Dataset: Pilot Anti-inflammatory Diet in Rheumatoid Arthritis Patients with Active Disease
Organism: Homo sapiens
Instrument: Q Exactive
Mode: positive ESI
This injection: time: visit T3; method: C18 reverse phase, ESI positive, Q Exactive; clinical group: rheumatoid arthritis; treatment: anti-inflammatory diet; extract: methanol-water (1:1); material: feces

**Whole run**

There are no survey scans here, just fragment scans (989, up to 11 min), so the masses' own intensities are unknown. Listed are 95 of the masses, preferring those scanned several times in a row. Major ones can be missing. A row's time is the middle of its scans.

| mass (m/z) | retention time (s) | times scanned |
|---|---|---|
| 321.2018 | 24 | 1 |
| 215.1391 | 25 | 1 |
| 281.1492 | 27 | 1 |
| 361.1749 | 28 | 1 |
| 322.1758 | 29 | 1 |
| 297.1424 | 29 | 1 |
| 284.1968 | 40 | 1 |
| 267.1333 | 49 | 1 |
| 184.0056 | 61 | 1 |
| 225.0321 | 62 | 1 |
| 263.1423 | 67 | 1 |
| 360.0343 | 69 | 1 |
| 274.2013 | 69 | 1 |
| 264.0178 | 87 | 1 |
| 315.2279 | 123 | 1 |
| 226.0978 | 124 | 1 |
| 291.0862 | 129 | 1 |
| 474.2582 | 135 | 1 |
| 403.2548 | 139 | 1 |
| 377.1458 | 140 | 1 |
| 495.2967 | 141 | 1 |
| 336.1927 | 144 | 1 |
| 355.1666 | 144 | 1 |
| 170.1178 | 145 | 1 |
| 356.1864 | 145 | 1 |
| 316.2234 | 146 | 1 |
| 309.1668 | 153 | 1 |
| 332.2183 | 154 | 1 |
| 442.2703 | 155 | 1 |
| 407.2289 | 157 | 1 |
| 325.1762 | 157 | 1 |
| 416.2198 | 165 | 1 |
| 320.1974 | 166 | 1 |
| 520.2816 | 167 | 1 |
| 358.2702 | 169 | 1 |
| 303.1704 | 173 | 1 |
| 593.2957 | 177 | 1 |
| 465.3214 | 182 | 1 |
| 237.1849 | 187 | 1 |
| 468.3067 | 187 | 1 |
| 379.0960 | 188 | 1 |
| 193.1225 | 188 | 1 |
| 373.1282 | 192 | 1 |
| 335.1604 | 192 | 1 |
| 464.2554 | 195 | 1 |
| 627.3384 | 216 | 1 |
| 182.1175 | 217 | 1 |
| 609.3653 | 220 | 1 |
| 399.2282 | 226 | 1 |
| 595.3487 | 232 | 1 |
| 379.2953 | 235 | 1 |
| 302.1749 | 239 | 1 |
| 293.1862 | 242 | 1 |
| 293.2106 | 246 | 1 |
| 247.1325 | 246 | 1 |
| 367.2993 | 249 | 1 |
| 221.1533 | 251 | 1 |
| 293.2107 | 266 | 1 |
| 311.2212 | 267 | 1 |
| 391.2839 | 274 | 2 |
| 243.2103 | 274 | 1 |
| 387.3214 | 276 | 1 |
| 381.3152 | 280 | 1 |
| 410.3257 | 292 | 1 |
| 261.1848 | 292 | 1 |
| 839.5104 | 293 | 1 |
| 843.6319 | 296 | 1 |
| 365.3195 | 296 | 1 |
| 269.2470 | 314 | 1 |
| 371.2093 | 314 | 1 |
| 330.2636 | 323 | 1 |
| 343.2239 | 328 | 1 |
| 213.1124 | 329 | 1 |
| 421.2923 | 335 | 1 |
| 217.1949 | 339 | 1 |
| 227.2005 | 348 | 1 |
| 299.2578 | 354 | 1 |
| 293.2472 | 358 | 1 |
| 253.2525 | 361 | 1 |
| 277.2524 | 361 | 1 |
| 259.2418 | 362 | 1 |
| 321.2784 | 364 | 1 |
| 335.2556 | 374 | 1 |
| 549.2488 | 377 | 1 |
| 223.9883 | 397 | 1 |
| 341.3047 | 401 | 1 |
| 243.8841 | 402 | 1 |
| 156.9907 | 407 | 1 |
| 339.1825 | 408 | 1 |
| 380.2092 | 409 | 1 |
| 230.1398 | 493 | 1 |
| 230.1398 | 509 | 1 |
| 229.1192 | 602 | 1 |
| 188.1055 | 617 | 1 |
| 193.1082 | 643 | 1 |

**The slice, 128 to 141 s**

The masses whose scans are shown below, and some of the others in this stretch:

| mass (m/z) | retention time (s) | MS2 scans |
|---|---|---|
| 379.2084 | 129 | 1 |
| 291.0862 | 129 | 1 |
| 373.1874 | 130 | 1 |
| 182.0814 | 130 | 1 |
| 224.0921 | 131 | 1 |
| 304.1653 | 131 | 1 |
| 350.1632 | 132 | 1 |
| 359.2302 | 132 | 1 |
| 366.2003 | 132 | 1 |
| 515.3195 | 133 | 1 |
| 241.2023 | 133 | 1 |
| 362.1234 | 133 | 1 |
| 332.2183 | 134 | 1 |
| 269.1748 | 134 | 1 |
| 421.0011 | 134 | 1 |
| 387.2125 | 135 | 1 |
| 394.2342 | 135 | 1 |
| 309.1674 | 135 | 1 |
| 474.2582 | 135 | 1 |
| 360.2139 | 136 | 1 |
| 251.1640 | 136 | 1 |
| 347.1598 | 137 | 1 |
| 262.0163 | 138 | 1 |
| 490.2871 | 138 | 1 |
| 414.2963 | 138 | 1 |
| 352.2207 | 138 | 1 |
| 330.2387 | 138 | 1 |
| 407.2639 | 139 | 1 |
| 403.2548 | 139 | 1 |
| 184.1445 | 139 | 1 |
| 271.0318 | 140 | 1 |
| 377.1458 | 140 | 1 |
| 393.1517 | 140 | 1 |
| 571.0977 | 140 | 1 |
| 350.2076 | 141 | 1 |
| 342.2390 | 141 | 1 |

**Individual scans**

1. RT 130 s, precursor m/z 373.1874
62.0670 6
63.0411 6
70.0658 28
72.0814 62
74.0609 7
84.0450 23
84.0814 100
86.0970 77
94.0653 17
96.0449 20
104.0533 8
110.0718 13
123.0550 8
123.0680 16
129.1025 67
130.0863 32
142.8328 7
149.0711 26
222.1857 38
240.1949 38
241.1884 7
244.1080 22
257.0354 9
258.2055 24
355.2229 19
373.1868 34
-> Small ions: 130.0863 C6H12NO2+, 129.1025 C6H13N2O+, 110.0718 C5H8N3+, 96.0449 C5H6NO+, 94.0653 C6H8N+, 86.0970 C5H12N+, 84.0814 C5H10N+, 84.0450 C4H6NO+, 72.0814 C4H10N+, 70.0658 C4H8N+. Possible markers: 86.0970 (leucine or isoleucine immonium), 84.0814 (lysine or pipecolate immonium), 84.0450 (glutamate or glutamine fragment).

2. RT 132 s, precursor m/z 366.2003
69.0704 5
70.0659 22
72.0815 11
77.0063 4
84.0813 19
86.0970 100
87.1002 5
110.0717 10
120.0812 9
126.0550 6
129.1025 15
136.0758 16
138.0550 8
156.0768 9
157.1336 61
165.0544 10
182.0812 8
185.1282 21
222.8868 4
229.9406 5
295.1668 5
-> Likely formula C18H27N3O5 ([M+H]+, ion C18H28N3O5+). (p = 0.98).
Ranked candidates for C18H27N3O5 [M+H]+: Ile-Ala-Tyr, CCC(C)C(N)C(=O)NC(C)C(=O)NC(Cc1ccc(O)cc1)C(=O)O, p=0.17; Ala-Ile-Tyr, CCC(C)C(NC(=O)C(C)N)C(=O)NC(Cc1ccc(O)cc1)C(=O)O, p=0.10; Leu-Ala-Tyr, CC(C)CC(N)C(=O)NC(C)C(=O)NC(Cc1ccc(O)cc1)C(=O)O, p=0.06; none of these, p=0.67
Fragment ions: 69.0704 C5H9+; 70.0659 C4H8N+; 72.0815 C4H10N+; 84.0813 C5H10N+; 86.0970 C5H12N+; 110.0717 C5H8N3+; 120.0812 C8H10N+; 126.0550 C6H8NO2+; 129.1025 C6H13N2O+; 136.0758 C8H10NO+; 138.0550 C7H8NO2+; 156.0768 C6H10N3O2+; 157.1336 C8H17N2O+; 165.0544 C9H9O3+; 182.0812 C9H12NO3+; 185.1282 C9H17N2O2+; 295.1668 C15H23N2O4+

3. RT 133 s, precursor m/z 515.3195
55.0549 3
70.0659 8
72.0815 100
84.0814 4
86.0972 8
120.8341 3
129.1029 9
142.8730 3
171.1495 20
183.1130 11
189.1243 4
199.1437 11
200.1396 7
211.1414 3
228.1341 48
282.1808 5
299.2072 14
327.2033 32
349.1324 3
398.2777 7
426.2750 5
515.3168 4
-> Likely formula C23H42N6O7 ([M+H]+, ion C23H43N6O7+). (p = 0.81).
Ranked candidates for C23H42N6O7 [M+H]+: CC(NC(=O)C(NC(=O)C(C)NC(=O)CNC(=O)C(NC(=O)C(N)C(C)C)C(C)C)C(C)C)C(=O)O (in silico), p=0.13; none of these, p=0.87
Fragment ions: 70.0659 C4H8N+; 72.0815 C4H10N+; 86.0972 C5H12N+; 129.1029 C6H13N2O+; 171.1495 C9H19N2O+; 183.1130 C9H15N2O2+; 199.1437 C10H19N2O2+; 200.1396 C9H18N3O2+; 228.1341 C10H18N3O3+; 282.1808 C14H24N3O3+; 299.2072 C14H27N4O3+; 327.2033 C15H27N4O4+; 398.2777 C19H36N5O4+; 515.3168 precursor

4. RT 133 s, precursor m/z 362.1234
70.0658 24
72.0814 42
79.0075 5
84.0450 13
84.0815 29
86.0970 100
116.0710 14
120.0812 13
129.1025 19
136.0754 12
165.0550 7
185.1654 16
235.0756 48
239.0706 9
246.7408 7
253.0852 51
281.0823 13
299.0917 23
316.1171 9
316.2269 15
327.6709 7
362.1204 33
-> [M+H]+ of C18H19NO7; best candidate, uncertain: O=C(O)C(Cc1ccc(O)cc1)NC(Cc1ccc(O)c(O)c1)C(=O)O. (p = 0.51).
Ranked candidates for C18H19NO7 [M+H]+: O=C(O)C(Cc1ccc(O)cc1)NC(Cc1ccc(O)c(O)c1)C(=O)O, p=0.51; none of these, p=0.49
Fragment ions: 70.0658 C4H8N+; 72.0814 C4H10N+; 84.0450 C4H6NO+; 84.0815 C5H10N+; 86.0970 C5H12N+; 116.0710 C5H10NO2+; 120.0812 C8H10N+; 136.0754 C8H10NO+; 165.0550 C9H9O3+; 235.0756 C16H11O2+; 239.0706 C15H11O3+; 281.0823 C17H13O4+; 299.0917 C17H15O5+; 362.1204 precursor

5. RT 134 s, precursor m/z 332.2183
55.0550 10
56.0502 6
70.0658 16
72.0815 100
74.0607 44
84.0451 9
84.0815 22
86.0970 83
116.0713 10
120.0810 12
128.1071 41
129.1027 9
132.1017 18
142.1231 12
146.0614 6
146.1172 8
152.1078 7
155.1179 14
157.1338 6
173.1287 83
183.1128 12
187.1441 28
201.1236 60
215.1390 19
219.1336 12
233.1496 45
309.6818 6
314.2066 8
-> Likely formula C15H29N3O5 ([M+H]+, ion C15H30N3O5+). (p = 0.98).
Ranked candidates for C15H29N3O5 [M+H]+: Leu-Thr-Val, CC(C)CC(N)C(=O)NC(C(=O)NC(C(=O)O)C(C)C)C(C)O, p=0.07; Val-Thr-Leu, CC(C)CC(NC(=O)C(NC(=O)C(N)C(C)C)C(C)O)C(=O)O, p=0.07; none of these, p=0.86
Fragment ions: 55.0550 C4H7+; 56.0502 C3H6N+; 70.0658 C4H8N+; 72.0815 C4H10N+; 74.0607 C3H8NO+; 84.0451 C4H6NO+; 84.0815 C5H10N+; 86.0970 C5H12N+; 116.0713 C5H10NO2+; 120.0810 C8H10N+; 128.1071 C7H14NO+; 129.1027 C6H13N2O+; 132.1017 C6H14NO2+; 142.1231 C8H16NO+; 146.1172 C7H16NO2+; 152.1078 C9H14NO+; 155.1179 C8H15N2O+; 157.1338 C8H17N2O+; 173.1287 C8H17N2O2+; 183.1128 C9H15N2O2+; 187.1441 C9H19N2O2+; 201.1236 C9H17N2O3+; 215.1390 C10H19N2O3+; 219.1336 C9H19N2O4+; 233.1496 C10H21N2O4+

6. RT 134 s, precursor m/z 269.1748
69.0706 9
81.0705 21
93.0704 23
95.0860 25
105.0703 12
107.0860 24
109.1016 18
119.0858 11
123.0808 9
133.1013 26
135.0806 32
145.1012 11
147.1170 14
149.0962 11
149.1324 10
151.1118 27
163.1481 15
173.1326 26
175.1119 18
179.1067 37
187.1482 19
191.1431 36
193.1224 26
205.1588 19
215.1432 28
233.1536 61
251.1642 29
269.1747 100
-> Likely formula C15H24O4 ([M+H]+, ion C15H25O4+). (p = 0.89).
Ranked candidates for C15H24O4 [M+H]+: Deoxydihydro-artemisinin, CC1CCC2C(C)C(O)OC3OC4(C)CCC1C32O4, p=0.10; CC1CCC2C(C)COC3OC4(C)CCC1C32OO4, p=0.03; none of these, p=0.87
Fragment ions: 69.0706 C5H9+; 81.0705 C6H9+; 93.0704 C7H9+; 95.0860 C7H11+; 105.0703 C8H9+; 107.0860 C8H11+; 109.1016 C8H13+; 119.0858 C9H11+; 123.0808 C8H11O+; 133.1013 C10H13+; 135.0806 C9H11O+; 145.1012 C11H13+; 147.1170 C11H15+; 149.0962 C10H13O+; 149.1324 C11H17+; 151.1118 C10H15O+; 163.1481 C12H19+; 173.1326 C13H17+; 175.1119 C12H15O+; 179.1067 C11H15O2+; 187.1482 C14H19+; 191.1431 C13H19O+; 193.1224 C12H17O2+; 205.1588 C14H21O+; 215.1432 C15H19O+; 233.1536 C15H21O2+; 251.1642 C15H23O3+; 269.1747 precursor

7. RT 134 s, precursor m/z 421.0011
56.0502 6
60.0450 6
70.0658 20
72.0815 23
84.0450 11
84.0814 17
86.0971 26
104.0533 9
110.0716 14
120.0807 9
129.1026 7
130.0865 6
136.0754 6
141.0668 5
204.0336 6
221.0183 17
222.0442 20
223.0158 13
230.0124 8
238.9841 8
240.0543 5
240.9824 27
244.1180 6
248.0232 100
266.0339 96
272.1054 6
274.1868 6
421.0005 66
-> Small ions: 130.0865 C6H12NO2+, 129.1026 C6H13N2O+, 120.0807 C8H10N+, 110.0716 C5H8N3+, 86.0971 C5H12N+, 84.0814 C5H10N+, 84.0450 C4H6NO+, 72.0815 C4H10N+, 70.0658 C4H8N+, 60.0450 C2H6NO+, 56.0502 C3H6N+. Possible markers: 86.0971 (leucine or isoleucine immonium), 84.0814 (lysine or pipecolate immonium), 70.0658 (proline immonium).

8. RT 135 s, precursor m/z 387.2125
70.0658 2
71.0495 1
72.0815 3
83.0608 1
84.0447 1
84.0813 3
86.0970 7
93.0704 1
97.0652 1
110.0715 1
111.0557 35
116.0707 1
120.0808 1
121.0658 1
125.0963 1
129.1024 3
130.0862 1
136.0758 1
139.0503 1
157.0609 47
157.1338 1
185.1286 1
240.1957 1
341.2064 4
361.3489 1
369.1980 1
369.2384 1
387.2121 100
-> Tentative composition C18H31N2O7+. (p = 0.60).
Fragment ions: 70.0658 C4H8N+; 72.0815 C4H10N+; 84.0813 C5H10N+; 86.0970 C5H12N+; 111.0557 C5H7N2O+; 129.1024 C6H13N2O+; 157.0609 C6H9N2O3+; 341.2064 C17H29N2O5+; 387.2121 precursor

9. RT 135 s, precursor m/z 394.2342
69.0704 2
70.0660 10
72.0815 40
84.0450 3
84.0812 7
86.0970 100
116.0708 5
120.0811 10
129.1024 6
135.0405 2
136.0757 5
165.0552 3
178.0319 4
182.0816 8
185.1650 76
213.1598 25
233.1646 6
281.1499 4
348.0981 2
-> Tentatively Leu-Val-Tyr, CC(C)CC(N)C(=O)NC(C(=O)NC(Cc1ccc(O)cc1)C(=O)O)C(C)C or a related isomer (C20H31N3O5, [M+H]+). (p = 0.52).
Ranked candidates for C20H31N3O5 [M+H]+: Leu-Val-Tyr, CC(C)CC(N)C(=O)NC(C(=O)NC(Cc1ccc(O)cc1)C(=O)O)C(C)C, p=0.41; Ile-Val-Tyr, CCC(C)C(N)C(=O)NC(C(=O)NC(Cc1ccc(O)cc1)C(=O)O)C(C)C, p=0.12; none of these, p=0.47
Fragment ions: 70.0660 C4H8N+; 72.0815 C4H10N+; 84.0812 C5H10N+; 86.0970 C5H12N+; 116.0708 C5H10NO2+; 120.0811 C8H10N+; 129.1024 C6H13N2O+; 136.0757 C8H10NO+; 182.0816 C9H12NO3+; 185.1650 C10H21N2O+; 213.1598 C11H21N2O2+; 233.1646 C14H21N2O+

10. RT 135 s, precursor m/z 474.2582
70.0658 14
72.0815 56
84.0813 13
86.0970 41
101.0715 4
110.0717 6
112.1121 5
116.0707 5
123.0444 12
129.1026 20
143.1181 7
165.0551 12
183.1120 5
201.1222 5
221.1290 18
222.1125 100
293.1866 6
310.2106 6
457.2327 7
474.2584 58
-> Tentatively NCCCCN(CCCNC(=O)CCc1ccc(O)c(O)c1)C(=O)CCc1ccc(O)c(O)c1 or a related isomer (C25H35N3O6, [M+H]+). (p = 0.52).
Ranked candidates for C25H35N3O6 [M+H]+: NCCCCN(CCCNC(=O)CCc1ccc(O)c(O)c1)C(=O)CCc1ccc(O)c(O)c1, p=0.31; Di-dihydrocaffeoyl spermidine, O=C(CCc1ccc(O)c(O)c1)NCCCCNCCCNC(=O)CCc1ccc(O)c(O)c1, p=0.14; NCCCN(CCCCNC(=O)CCc1ccc(O)c(O)c1)C(=O)CCc1ccc(O)c(O)c1, p=0.07; NCCCNCCCCN(C(=O)CCc1ccc(O)c(O)c1)C(=O)CCc1ccc(O)c(O)c1, p=0.06; none of these, p=0.42
Fragment ions: 70.0658 C4H8N+; 72.0815 C4H10N+; 84.0813 C5H10N+; 86.0970 C5H12N+; 101.0715 C4H9N2O+; 110.0717 C5H8N3+; 112.1121 C7H14N+; 116.0707 C5H10NO2+; 123.0444 C7H7O2+; 129.1026 C6H13N2O+; 143.1181 C7H15N2O+; 165.0551 C9H9O3+; 221.1290 C12H17N2O2+; 222.1125 C12H16NO3+; 293.1866 C16H25N2O3+; 457.2327 C25H33N2O6+; 474.2584 precursor

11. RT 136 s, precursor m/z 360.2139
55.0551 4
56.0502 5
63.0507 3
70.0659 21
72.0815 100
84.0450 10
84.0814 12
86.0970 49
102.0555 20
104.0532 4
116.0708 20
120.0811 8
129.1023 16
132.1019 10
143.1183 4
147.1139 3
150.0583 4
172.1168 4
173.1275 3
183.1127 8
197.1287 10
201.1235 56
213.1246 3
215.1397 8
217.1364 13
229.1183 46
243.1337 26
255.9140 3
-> Likely formula C16H29N3O6 ([M+H]+, ion C16H30N3O6+). A better scan would help confirm this. (p = 0.70).
Fragment ions: 56.0502 C3H6N+; 70.0659 C4H8N+; 72.0815 C4H10N+; 84.0450 C4H6NO+; 84.0814 C5H10N+; 86.0970 C5H12N+; 102.0555 C4H8NO2+; 116.0708 C5H10NO2+; 120.0811 C8H10N+; 129.1023 C6H13N2O+; 132.1019 C6H14NO2+; 143.1183 C7H15N2O+; 183.1127 C9H15N2O2+; 197.1287 C10H17N2O2+; 201.1235 C9H17N2O3+; 215.1397 C10H19N2O3+; 229.1183 C10H17N2O4+; 243.1337 C11H19N2O4+

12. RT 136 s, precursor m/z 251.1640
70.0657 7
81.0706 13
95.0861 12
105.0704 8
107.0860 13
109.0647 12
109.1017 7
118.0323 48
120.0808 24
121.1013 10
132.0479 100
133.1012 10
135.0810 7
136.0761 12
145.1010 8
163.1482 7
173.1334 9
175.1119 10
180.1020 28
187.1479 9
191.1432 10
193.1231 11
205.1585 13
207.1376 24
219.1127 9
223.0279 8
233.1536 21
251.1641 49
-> Precursor loses H2O to 233.1536, CH2O2 to 205.1585. Small ions: 173.1334 C13H17+, 163.1482 C12H19+, 145.1010 C11H13+, 135.0810 C9H11O+, 133.1012 C10H13+, 121.1013 C9H13+, 109.1017 C8H13+, 109.0647 C7H9O+, 107.0860 C8H11+, 105.0704 C8H9+, 95.0861 C7H11+, 81.0706 C6H9+, 70.0657 C4H8N+.

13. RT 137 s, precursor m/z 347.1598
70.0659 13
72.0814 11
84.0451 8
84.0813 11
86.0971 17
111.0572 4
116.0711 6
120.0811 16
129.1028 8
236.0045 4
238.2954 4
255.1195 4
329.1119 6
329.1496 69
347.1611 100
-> Tentative composition C18H23N2O5+. (p = 0.63).
Fragment ions: 70.0659 C4H8N+; 72.0814 C4H10N+; 84.0451 C4H6NO+; 84.0813 C5H10N+; 86.0971 C5H12N+; 116.0711 C5H10NO2+; 120.0811 C8H10N+; 129.1028 C6H13N2O+; 329.1496 C18H21N2O4+; 347.1611 precursor

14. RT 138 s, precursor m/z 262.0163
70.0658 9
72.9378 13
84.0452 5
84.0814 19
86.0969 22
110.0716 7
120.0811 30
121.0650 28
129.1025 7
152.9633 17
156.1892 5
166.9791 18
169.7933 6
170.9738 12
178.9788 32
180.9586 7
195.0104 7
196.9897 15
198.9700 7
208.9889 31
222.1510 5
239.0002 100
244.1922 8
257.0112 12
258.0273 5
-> Probably not a sample metabolite as such: iron adduct ion, FeC11H12NO3+. (p = 0.80)

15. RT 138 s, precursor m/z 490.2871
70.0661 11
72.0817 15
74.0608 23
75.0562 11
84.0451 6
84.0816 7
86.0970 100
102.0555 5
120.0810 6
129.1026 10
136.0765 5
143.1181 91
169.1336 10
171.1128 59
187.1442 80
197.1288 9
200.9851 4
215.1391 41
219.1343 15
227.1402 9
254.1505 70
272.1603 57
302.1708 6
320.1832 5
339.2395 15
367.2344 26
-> Tentative composition C21H40N5O8+. (p = 0.58).
Fragment ions: 70.0661 C4H8N+; 72.0817 C4H10N+; 74.0608 C3H8NO+; 75.0562 C2H7N2O+; 84.0451 C4H6NO+; 84.0816 C5H10N+; 86.0970 C5H12N+; 102.0555 C4H8NO2+; 120.0810 C8H10N+; 129.1026 C6H13N2O+; 136.0765 C8H10NO+; 143.1181 C7H15N2O+; 169.1336 C9H17N2O+; 171.1128 C8H15N2O2+; 187.1442 C9H19N2O2+; 197.1288 C10H17N2O2+; 215.1391 C10H19N2O3+; 219.1343 C9H19N2O4+; 227.1402 C11H19N2O3+; 254.1505 C12H20N3O3+; 272.1603 C12H22N3O4+; 302.1708 C13H24N3O5+; 320.1832 C13H26N3O6+

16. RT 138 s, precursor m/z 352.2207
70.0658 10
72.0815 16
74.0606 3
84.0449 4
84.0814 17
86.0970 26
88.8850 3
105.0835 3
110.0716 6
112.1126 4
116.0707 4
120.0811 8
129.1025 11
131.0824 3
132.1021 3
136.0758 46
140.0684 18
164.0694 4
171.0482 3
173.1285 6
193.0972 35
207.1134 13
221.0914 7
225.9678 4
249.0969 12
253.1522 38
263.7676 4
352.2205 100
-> Tentative composition C16H31N3NaO4+. (p = 0.74).
Fragment ions: 70.0658 C4H8N+; 72.0815 C4H10N+; 74.0606 C3H8NO+; 84.0449 C4H6NO+; 84.0814 C5H10N+; 86.0970 C5H12N+; 110.0716 C5H8N3+; 112.1126 C7H14N+; 116.0707 C5H10NO2+; 120.0811 C8H10N+; 129.1025 C6H13N2O+; 131.0824 C5H11N2O2+; 132.1021 C6H14NO2+; 136.0758 C8H10NO+; 140.0684 C5H11NNaO2+; 164.0694 C7H11NNaO2+; 173.1285 C8H17N2O2+; 193.0972 C10H13N2O2+; 253.1522 C11H22N2NaO3+; 352.2205 precursor

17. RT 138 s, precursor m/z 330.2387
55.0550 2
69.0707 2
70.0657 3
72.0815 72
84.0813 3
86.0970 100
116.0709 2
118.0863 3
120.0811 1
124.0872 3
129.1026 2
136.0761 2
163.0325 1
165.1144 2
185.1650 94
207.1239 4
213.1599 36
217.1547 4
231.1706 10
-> Likely formula C16H31N3O4 ([M+H]+, ion C16H32N3O4+). (p = 1.00).
Ranked candidates for C16H31N3O4 [M+H]+: Leu-Val-Val, CC(C)CC(N)C(=O)NC(C(=O)NC(C(=O)O)C(C)C)C(C)C, p=0.11; Ile-Val-Val, CCC(C)C(N)C(=O)NC(C(=O)NC(C(=O)O)C(C)C)C(C)C, p=0.05; Val-Ile-Val, CCC(C)C(NC(=O)C(N)C(C)C)C(=O)NC(C(=O)O)C(C)C, p=0.05; Val-Leu-Val, CC(C)CC(NC(=O)C(N)C(C)C)C(=O)NC(C(=O)O)C(C)C, p=0.03; none of these, p=0.76
Fragment ions: 72.0815 C4H10N+; 86.0970 C5H12N+; 185.1650 C10H21N2O+; 213.1599 C11H21N2O2+; 217.1547 C10H21N2O3+; 231.1706 C11H23N2O3+

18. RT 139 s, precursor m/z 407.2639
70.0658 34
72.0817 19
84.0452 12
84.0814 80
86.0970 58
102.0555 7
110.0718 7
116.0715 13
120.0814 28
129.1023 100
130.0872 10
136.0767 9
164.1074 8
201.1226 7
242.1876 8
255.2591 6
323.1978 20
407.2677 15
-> Likely formula C21H34N4O4 ([M+H]+, ion C21H35N4O4+). (p = 0.97).
Ranked candidates for C21H34N4O4 [M+H]+: Lys-Leu-Phe, CC(C)CC(NC(=O)C(N)CCCCN)C(=O)NC(Cc1ccccc1)C(=O)O, p=0.17; Lys-Ile-Phe, CCC(C)C(NC(=O)C(N)CCCCN)C(=O)NC(Cc1ccccc1)C(=O)O, p=0.12; Leu-Lys-Phe, CC(C)CC(N)C(=O)NC(CCCCN)C(=O)NC(Cc1ccccc1)C(=O)O, p=0.05; none of these, p=0.66
Fragment ions: 70.0658 C4H8N+; 72.0817 C4H10N+; 84.0452 C4H6NO+; 84.0814 C5H10N+; 86.0970 C5H12N+; 102.0555 C4H8NO2+; 110.0718 C5H8N3+; 116.0715 C5H10NO2+; 120.0814 C8H10N+; 129.1023 C6H13N2O+; 130.0872 C6H12NO2+; 136.0767 C8H10NO+; 164.1074 C10H14NO+; 242.1876 C12H24N3O2+; 323.1978 C17H27N2O4+; 407.2677 precursor

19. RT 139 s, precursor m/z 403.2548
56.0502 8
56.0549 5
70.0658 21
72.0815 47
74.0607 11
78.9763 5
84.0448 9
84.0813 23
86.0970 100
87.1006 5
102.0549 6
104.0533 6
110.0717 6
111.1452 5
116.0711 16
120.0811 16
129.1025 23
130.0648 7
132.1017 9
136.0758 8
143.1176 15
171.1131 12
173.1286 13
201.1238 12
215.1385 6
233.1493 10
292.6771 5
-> Likely formula C18H34N4O6 ([M+H]+, ion C18H35N4O6+). (p = 0.86).
Fragment ions: 56.0502 C3H6N+; 70.0658 C4H8N+; 72.0815 C4H10N+; 74.0607 C3H8NO+; 84.0448 C4H6NO+; 84.0813 C5H10N+; 86.0970 C5H12N+; 102.0549 C4H8NO2+; 110.0717 C5H8N3+; 116.0711 C5H10NO2+; 120.0811 C8H10N+; 129.1025 C6H13N2O+; 130.0648 C9H8N+; 132.1017 C6H14NO2+; 136.0758 C8H10NO+; 143.1176 C7H15N2O+; 171.1131 C8H15N2O2+; 173.1286 C8H17N2O2+; 201.1238 C9H17N2O3+; 215.1385 C10H19N2O3+; 233.1493 C10H21N2O4+

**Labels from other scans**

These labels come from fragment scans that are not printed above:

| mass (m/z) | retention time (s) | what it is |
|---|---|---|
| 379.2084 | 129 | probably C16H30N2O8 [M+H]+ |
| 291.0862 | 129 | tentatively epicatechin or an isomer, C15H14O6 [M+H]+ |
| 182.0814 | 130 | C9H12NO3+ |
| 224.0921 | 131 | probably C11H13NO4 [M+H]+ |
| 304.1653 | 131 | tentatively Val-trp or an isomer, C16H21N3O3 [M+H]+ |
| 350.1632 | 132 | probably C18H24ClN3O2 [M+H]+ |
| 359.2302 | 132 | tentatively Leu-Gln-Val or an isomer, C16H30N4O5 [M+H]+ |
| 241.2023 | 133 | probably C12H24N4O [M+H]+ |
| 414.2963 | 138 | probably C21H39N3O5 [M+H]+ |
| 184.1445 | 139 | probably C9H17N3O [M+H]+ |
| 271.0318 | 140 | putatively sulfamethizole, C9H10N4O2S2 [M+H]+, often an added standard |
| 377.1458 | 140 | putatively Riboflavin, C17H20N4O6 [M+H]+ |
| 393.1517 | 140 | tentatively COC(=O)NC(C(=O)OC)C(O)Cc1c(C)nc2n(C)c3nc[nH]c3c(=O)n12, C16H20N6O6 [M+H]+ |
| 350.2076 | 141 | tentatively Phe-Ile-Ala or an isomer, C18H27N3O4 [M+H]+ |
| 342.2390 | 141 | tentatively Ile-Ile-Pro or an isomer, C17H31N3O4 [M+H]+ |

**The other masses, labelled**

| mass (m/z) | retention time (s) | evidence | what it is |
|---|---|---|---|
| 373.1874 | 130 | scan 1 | unknown |
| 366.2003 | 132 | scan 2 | probably C18H27N3O5 [M+H]+ |
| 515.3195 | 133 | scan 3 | probably C23H42N6O7 [M+H]+ |
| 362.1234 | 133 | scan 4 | tentatively O=C(O)C(Cc1ccc(O)cc1)NC(Cc1ccc(O)c(O)c1)C(=O)O, C18H19NO7 [M+H]+ |
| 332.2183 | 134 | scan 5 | probably C15H29N3O5 [M+H]+ |
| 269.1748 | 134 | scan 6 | probably C15H24O4 [M+H]+ |
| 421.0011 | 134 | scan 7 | unknown |
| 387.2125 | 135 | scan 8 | tentatively C18H31N2O7+ |
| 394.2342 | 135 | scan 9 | tentatively Leu-Val-Tyr or an isomer, C20H31N3O5 [M+H]+ |
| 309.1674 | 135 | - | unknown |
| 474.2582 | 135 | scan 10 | tentatively NCCCCN(CCCNC(=O)CCc1ccc(O)c(O)c1)C(=O)CCc1ccc(O)c(O)c1 or an isomer, C25H35N3O6 [M+H]+ |
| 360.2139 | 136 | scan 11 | probably C16H29N3O6 [M+H]+ |
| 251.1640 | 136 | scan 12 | unknown |
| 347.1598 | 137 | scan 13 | tentatively C18H23N2O5+ |
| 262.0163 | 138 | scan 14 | probably an iron adduct ion |
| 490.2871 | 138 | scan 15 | tentatively C21H40N5O8+ |
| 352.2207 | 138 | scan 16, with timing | probably [M+Na]+ of the molecule that gives 330.2387 (C16H31N3O4) |
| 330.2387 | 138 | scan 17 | probably C16H31N3O4 [M+H]+ |
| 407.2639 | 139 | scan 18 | probably C21H34N4O4 [M+H]+ |
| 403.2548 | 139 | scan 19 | probably C18H34N4O6 [M+H]+ |
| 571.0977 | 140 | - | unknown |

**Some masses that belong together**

- At 138 s, 2 masses probably come from one molecule, C16H31N3O4: 330.2387 [M+H]+ and 352.2207 [M+Na]+.